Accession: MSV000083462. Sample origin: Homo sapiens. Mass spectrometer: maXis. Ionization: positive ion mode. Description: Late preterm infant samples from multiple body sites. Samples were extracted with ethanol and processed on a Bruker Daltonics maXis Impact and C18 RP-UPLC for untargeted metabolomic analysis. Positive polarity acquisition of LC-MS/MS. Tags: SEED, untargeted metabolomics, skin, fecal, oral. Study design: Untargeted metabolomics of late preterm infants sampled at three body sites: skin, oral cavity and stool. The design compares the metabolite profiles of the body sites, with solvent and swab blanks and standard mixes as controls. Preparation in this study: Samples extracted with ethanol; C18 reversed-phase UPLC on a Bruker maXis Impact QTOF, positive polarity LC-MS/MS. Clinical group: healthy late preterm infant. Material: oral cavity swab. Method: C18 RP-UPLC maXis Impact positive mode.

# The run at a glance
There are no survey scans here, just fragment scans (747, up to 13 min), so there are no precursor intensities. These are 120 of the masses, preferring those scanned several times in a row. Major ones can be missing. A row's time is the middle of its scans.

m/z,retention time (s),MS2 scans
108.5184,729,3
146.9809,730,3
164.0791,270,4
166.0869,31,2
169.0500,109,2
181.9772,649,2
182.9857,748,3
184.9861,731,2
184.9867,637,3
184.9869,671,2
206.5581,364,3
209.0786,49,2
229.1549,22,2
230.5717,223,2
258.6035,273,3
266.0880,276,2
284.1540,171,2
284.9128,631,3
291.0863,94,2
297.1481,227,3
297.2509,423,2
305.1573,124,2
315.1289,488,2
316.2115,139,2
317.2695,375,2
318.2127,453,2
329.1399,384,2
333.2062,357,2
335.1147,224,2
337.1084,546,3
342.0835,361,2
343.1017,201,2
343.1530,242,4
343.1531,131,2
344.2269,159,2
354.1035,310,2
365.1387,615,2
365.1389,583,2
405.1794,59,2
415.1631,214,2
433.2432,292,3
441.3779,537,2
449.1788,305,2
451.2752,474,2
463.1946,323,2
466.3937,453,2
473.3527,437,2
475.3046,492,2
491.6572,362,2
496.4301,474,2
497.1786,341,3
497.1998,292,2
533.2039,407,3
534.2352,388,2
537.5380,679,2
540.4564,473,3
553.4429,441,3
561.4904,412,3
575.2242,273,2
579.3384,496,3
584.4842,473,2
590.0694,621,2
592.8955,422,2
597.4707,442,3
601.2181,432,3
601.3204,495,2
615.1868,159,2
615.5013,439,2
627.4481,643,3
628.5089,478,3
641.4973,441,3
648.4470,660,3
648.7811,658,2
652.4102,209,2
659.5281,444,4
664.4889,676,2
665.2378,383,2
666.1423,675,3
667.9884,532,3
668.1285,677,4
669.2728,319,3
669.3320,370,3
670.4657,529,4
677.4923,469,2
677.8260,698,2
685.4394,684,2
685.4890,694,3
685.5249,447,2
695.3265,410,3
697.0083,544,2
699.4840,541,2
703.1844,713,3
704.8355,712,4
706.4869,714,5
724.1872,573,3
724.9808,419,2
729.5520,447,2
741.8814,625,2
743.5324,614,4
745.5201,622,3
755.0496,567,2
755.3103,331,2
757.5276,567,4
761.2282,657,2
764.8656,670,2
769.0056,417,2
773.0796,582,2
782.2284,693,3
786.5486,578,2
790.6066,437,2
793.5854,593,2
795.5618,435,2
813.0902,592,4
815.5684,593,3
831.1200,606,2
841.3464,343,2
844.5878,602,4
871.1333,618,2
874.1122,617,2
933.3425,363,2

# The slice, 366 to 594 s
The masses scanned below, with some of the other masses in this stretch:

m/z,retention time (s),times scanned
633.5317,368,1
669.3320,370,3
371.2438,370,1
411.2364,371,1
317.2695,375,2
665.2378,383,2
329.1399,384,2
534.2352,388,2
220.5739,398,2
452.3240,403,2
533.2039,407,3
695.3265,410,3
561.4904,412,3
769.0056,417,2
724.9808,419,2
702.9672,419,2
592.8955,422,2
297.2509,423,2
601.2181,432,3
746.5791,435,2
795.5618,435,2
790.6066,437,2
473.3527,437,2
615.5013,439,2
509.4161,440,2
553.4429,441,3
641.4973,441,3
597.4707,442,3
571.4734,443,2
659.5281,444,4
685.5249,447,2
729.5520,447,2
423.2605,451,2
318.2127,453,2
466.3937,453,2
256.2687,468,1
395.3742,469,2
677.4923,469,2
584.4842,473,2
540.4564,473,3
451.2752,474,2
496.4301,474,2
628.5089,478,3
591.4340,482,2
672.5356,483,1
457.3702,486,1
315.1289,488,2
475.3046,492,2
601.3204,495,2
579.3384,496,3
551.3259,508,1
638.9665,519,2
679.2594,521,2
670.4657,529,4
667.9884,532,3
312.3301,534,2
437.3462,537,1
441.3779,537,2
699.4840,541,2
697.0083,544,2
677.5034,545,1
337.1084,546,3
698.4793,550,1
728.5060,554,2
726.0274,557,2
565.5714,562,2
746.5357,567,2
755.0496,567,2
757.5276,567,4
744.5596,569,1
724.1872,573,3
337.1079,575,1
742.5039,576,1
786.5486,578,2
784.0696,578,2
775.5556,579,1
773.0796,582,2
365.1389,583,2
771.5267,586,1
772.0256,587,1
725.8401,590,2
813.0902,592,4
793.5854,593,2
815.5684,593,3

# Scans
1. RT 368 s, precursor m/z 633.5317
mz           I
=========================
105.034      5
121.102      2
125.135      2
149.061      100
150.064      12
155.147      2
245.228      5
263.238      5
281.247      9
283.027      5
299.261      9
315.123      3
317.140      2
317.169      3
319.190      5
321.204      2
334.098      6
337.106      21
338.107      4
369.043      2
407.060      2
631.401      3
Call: Ion formula probably C36H73O8+.
Fragment ions:
- 299.261 = C18H35O3+
- 281.247 = C18H33O2+
- 263.238 = C18H31O+
- 245.228 = C18H29+
- 149.061 = C9H9O2+
- 105.034 = C7H5O+

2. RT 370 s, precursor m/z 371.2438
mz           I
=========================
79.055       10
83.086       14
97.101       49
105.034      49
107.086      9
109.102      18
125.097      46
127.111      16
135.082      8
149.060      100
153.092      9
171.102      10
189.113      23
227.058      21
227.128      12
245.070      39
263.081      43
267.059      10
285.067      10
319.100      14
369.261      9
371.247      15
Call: Ion formula probably C20H35O6+. Another ion of the same compound would help confirm this.
Fragment ions:
- 371.247 = C20H35O6+ (precursor)
- 227.128 = C12H19O4+
- 189.113 = C9H17O4+
- 171.102 = C9H15O3+
- 153.092 = C9H13O2+
- 149.060 = C9H9O2+
- 135.082 = C9H11O+
- 127.111 = C8H15O+
- 125.097 = C8H13O+
- 109.102 = C8H13+
- 107.086 = C8H11+
- 105.034 = C7H5O+
- 97.101 = C7H13+
- 83.086 = C6H11+
- 79.055 = C6H7+

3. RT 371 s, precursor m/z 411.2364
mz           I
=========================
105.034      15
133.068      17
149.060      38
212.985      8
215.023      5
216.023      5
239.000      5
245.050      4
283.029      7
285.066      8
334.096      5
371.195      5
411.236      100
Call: Composition C20H36NaO7+; not identified further. Another ion of the same compound would help confirm this.

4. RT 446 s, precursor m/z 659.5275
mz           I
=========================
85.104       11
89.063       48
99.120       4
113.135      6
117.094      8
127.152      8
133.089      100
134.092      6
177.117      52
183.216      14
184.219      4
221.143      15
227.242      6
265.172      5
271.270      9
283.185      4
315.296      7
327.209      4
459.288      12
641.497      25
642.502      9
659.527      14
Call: Ion formula probably C39H72NaO6+. This spectrum alone may not be enough to confirm it. Some main peaks are unassigned, so the spectrum may be mixed.

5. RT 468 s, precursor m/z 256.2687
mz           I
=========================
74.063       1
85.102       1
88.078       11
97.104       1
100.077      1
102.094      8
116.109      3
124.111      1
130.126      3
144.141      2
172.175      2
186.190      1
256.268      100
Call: Not annotated.

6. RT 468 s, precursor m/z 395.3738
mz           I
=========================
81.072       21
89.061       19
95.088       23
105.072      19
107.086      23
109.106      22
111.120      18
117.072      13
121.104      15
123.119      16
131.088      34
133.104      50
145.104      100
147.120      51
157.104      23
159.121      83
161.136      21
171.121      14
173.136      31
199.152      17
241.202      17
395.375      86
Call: By mass alone: 107.086 C8H11+, 89.061 C4H9O2+. Commonly read as 89.061 (polyethylene glycol unit), though other structures fit.

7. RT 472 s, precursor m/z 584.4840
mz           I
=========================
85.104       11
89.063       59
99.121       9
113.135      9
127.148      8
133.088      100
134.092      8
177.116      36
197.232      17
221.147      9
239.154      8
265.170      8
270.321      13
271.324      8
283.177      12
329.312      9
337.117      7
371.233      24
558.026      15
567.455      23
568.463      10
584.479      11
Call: Ion formula probably C34H66NO6+. This spectrum alone may not be enough to confirm it.

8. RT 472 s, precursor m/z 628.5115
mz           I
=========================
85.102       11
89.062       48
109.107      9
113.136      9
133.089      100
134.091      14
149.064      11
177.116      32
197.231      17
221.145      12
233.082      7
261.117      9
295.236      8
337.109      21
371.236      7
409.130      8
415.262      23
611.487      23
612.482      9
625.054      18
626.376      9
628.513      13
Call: Neutral losses: NH3 to 611.487. By mass alone: 85.102 C6H13+.

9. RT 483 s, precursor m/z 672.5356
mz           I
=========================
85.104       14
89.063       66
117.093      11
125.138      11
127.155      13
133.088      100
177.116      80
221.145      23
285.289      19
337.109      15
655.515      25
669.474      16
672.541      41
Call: Ion formula probably C38H74NO8+. This scan alone may not settle the call.
Fragment ions:
- 672.541 = C38H74NO8+ (precursor)
- 655.515 = C38H71O8+ (loss of NH3)

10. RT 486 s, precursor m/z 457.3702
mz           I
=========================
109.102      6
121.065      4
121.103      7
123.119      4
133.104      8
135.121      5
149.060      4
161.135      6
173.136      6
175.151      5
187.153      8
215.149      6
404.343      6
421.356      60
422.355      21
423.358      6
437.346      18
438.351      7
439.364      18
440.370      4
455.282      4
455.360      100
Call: By mass alone: 121.103 C9H13+, 109.102 C8H13+.

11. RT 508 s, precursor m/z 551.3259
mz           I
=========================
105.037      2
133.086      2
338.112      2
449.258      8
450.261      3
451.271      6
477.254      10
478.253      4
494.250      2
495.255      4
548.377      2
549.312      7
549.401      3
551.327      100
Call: Ion formula probably C33H44FN2O4+. This scan alone may not settle the call.
Fragment ions:
- 551.327 = C33H44FN2O4+ (precursor)
- 477.254 = C29H34FN2O3+ (loss of C4H10O)
Possible structures for C33H43FN2O4 [M+H]+ (probability):
- Cc1nc2c(cc(C3CCC(C)(C)CC3)n2C)c(-c2cc(F)c3c(c2C)CCCO3)c1C(OC(C)(C)C)C(=O)O (0.27)
- none of these (0.73)

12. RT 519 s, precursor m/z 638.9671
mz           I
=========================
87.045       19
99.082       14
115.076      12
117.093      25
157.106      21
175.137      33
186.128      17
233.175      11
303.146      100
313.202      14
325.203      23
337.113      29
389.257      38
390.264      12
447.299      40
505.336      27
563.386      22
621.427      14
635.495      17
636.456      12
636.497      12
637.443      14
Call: By mass alone: 99.082 C6H11O+, 87.045 C4H7O2+.

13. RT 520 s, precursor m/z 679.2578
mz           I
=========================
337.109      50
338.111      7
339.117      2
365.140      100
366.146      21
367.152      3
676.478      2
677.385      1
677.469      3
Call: Tentative formulas, best first: C33H43O15+, score 0.33; C31H44NaO15+, score 0.10.

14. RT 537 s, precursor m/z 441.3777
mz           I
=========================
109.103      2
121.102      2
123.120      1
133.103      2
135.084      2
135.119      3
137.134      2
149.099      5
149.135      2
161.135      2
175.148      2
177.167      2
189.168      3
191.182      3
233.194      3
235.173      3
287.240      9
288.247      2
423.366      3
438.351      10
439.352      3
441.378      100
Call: Neutral losses: H2O to 423.366. By mass alone: 121.102 C9H13+.

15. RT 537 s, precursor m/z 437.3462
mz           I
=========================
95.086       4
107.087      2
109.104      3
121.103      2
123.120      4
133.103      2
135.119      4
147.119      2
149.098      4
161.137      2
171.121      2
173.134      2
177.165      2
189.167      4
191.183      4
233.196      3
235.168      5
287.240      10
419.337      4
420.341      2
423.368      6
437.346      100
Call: Composition C30H45O2+; not identified further. This scan alone may not settle the call.

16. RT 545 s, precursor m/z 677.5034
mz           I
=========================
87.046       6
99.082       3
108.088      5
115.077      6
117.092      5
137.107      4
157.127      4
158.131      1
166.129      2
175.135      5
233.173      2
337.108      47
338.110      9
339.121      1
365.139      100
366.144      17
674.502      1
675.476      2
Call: Ion formula probably C37H70N2NaO7+. This scan alone may not settle the call.

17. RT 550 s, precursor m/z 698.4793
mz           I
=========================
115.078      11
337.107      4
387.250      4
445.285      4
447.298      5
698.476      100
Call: Ion formula probably C38H69NO8P+. This scan alone may not settle the call.

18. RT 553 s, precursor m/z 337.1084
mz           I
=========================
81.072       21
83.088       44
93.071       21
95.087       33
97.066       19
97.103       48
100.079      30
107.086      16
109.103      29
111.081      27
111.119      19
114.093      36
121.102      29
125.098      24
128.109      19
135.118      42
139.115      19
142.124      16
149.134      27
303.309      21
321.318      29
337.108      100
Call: By mass alone: 149.134 C11H17+, 135.118 C10H15+, 128.109 C7H14NO+, 121.102 C9H13+, 114.093 C6H12NO+, 107.086 C8H11+, 97.103 C7H13+, 97.066 C6H9O+, 93.071 C7H9+.

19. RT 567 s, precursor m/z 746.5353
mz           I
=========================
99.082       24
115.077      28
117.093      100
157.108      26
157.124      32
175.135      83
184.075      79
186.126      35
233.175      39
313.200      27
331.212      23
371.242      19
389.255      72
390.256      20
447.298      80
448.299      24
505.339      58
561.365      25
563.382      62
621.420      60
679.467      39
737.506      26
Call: By mass alone: 157.124 C9H17O2+, 117.093 C6H13O2+, 115.077 C6H11O2+, 99.082 C6H11O+.

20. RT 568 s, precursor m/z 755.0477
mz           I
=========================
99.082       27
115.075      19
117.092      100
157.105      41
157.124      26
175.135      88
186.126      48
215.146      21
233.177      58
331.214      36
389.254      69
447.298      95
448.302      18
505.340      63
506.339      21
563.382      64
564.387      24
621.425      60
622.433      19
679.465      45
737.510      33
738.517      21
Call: By mass alone: 157.124 C9H17O2+, 117.092 C6H13O2+, 99.082 C6H11O+.

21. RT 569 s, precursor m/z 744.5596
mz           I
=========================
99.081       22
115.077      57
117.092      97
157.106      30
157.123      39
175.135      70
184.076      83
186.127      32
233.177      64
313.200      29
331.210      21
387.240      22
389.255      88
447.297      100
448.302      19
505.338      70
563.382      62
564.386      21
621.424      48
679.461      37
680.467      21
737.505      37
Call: Ion formula probably C41H79NO8P+.

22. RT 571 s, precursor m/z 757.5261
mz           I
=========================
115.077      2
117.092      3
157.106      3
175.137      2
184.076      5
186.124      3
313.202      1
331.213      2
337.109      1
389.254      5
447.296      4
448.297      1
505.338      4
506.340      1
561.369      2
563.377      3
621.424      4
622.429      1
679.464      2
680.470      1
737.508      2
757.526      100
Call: Ion formula probably C42H75N2NaO6P+. Another ion of the same compound would help confirm this.
Fragment ions:
- 757.526 = C42H75N2NaO6P+ (precursor)
- 186.124 = C11H17NNa+
- 184.076 = C12H10NO+
- 117.092 = C6H13O2+
- 115.077 = C6H11O2+

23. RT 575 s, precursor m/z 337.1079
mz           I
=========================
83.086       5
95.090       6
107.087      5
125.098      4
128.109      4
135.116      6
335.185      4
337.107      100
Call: Ion formula probably C18H18NaO5+. This scan alone may not settle the call.

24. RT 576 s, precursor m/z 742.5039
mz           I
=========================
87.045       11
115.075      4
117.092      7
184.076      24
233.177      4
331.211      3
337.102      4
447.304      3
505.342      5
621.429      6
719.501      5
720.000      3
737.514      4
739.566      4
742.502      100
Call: Tentative formulas, best first: C40H73NO9P+, score 0.16. By mass alone: 117.092 C6H13O2+, 87.045 C4H7O2+.

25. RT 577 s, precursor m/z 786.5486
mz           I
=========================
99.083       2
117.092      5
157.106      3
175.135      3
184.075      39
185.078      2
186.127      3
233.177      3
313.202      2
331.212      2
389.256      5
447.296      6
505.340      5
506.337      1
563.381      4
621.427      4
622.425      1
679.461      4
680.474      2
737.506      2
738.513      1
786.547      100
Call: Ion formula probably C44H78NNaO7P+. Another ion of the same compound would help confirm this.
Fragment ions:
- 786.547 = C44H78NNaO7P+ (precursor)
- 680.474 = C40H68NNaO4P+
- 563.381 = C31H57NaO5P+
- 117.092 = C6H13O2+

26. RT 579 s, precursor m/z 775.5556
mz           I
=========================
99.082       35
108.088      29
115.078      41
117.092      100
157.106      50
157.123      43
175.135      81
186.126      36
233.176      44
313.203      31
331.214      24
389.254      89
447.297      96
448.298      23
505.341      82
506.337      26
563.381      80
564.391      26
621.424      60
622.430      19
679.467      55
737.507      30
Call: By mass alone: 117.092 C6H13O2+.

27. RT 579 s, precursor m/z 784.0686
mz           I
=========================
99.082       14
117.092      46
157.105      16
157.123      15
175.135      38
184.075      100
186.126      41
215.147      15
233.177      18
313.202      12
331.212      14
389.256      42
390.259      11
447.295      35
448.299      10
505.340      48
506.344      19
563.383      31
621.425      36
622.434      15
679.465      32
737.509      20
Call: By mass alone: 117.092 C6H13O2+, 99.082 C6H11O+.

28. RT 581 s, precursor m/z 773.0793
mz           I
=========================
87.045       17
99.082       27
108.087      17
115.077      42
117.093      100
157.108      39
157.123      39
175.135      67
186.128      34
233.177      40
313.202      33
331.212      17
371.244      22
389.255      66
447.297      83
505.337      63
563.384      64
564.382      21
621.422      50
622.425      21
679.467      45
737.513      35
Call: By mass alone: 117.093 C6H13O2+, 87.045 C4H7O2+.

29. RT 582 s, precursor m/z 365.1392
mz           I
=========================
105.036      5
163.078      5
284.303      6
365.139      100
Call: Ion formula probably C20H22NaO5+. This scan alone may not settle the call.

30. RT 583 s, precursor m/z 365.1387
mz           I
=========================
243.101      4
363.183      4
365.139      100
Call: Ion formula probably C20H22NaO5+. This scan alone may not settle the call.

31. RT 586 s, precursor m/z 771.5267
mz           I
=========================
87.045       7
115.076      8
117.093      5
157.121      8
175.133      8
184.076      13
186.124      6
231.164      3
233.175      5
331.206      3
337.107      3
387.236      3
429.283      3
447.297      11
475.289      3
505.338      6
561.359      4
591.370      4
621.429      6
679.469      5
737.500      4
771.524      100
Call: By mass alone: 117.093 C6H13O2+, 87.045 C4H7O2+.

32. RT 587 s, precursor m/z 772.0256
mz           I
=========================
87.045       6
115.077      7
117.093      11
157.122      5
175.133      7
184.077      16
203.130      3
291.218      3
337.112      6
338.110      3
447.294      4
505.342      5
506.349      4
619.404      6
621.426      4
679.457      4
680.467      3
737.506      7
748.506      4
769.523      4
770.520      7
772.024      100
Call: By mass alone: 117.093 C6H13O2+, 115.077 C6H11O2+, 87.045 C4H7O2+.

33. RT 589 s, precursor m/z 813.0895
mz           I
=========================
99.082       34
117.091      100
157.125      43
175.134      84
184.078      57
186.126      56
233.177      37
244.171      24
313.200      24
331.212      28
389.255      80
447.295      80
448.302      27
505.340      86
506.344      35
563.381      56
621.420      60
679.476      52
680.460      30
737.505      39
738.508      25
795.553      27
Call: By mass alone: 99.082 C6H11O+.

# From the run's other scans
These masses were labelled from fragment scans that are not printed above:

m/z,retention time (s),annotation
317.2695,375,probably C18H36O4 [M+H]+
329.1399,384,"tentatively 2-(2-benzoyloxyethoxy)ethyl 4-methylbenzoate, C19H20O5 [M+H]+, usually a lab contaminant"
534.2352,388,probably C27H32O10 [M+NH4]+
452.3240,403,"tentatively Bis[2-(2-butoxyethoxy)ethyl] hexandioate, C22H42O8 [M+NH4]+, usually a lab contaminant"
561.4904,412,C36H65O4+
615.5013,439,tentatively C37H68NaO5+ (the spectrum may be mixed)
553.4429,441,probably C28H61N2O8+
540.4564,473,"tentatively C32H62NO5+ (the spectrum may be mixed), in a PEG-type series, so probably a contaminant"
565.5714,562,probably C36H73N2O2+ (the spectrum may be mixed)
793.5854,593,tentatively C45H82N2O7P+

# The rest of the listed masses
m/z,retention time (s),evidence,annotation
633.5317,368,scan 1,tentatively C36H73O8+
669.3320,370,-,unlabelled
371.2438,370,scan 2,tentatively C20H35O6+
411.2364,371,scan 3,probably C20H36NaO7+
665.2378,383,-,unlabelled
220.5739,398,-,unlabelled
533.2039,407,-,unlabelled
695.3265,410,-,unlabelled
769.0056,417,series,"probably an ethoxylated polymer, one of a series 44.026 Da apart in neutral mass"
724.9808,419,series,"probably an ethoxylated polymer, one of a series 44.026 Da apart in neutral mass"
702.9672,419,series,"probably an ethoxylated polymer, one of a series 44.026 Da apart in neutral mass"
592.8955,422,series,"probably an ethoxylated polymer, one of a series 44.026 Da apart in neutral mass"
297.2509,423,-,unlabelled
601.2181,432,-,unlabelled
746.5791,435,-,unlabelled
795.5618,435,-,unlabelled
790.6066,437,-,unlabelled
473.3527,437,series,"probably an ethoxylated polymer, one of a series 44.026 Da apart in neutral mass"
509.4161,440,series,"probably an ethoxylated polymer, one of a series 44.026 Da apart in neutral mass"
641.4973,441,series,"probably an ethoxylated polymer, one of a series 44.026 Da apart in neutral mass"
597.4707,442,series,"probably an ethoxylated polymer, one of a series 44.026 Da apart in neutral mass"
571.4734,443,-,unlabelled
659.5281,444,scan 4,tentatively C39H72NaO6+ (the spectrum may be mixed)
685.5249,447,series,"probably an ethoxylated polymer, one of a series 44.026 Da apart in neutral mass"
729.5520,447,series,"probably an ethoxylated polymer, one of a series 44.026 Da apart in neutral mass"
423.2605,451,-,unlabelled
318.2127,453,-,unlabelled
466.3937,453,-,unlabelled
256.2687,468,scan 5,unlabelled
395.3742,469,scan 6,unlabelled
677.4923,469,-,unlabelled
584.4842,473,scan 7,"tentatively C34H66NO6+, in a PEG-type series, so probably a contaminant"
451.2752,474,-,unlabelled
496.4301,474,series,"probably an ethoxylated polymer, one of a series 44.026 Da apart in neutral mass"
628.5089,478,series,"probably an ethoxylated polymer, one of a series 44.026 Da apart in neutral mass"
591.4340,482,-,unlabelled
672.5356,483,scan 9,"tentatively C38H74NO8+, in a PEG-type series, so probably a contaminant"
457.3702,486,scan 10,unlabelled
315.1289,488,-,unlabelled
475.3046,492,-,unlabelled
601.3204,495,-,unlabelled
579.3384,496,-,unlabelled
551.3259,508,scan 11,tentatively C33H44FN2O4+
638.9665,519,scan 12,unlabelled
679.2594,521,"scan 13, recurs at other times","unlabelled (perhaps background, or a peak's tail)"
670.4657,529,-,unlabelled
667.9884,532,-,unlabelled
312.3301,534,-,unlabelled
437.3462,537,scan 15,probably C30H45O2+
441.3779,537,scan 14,unlabelled
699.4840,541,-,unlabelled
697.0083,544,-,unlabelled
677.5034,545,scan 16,tentatively C37H70N2NaO7+
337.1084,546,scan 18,unlabelled
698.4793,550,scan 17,tentatively C38H69NO8P+
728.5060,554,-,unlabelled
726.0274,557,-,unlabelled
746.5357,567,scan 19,unlabelled
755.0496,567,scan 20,unlabelled
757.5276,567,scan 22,tentatively C42H75N2NaO6P+
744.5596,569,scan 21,tentatively C41H79NO8P+
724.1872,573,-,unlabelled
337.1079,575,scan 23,tentatively C18H18NaO5+
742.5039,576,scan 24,unlabelled
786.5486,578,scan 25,tentatively C44H78NNaO7P+
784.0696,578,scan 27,unlabelled
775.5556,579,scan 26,unlabelled
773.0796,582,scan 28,unlabelled
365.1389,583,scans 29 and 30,tentatively C20H22NaO5+
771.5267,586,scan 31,unlabelled
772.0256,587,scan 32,unlabelled
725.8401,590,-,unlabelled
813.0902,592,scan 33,unlabelled
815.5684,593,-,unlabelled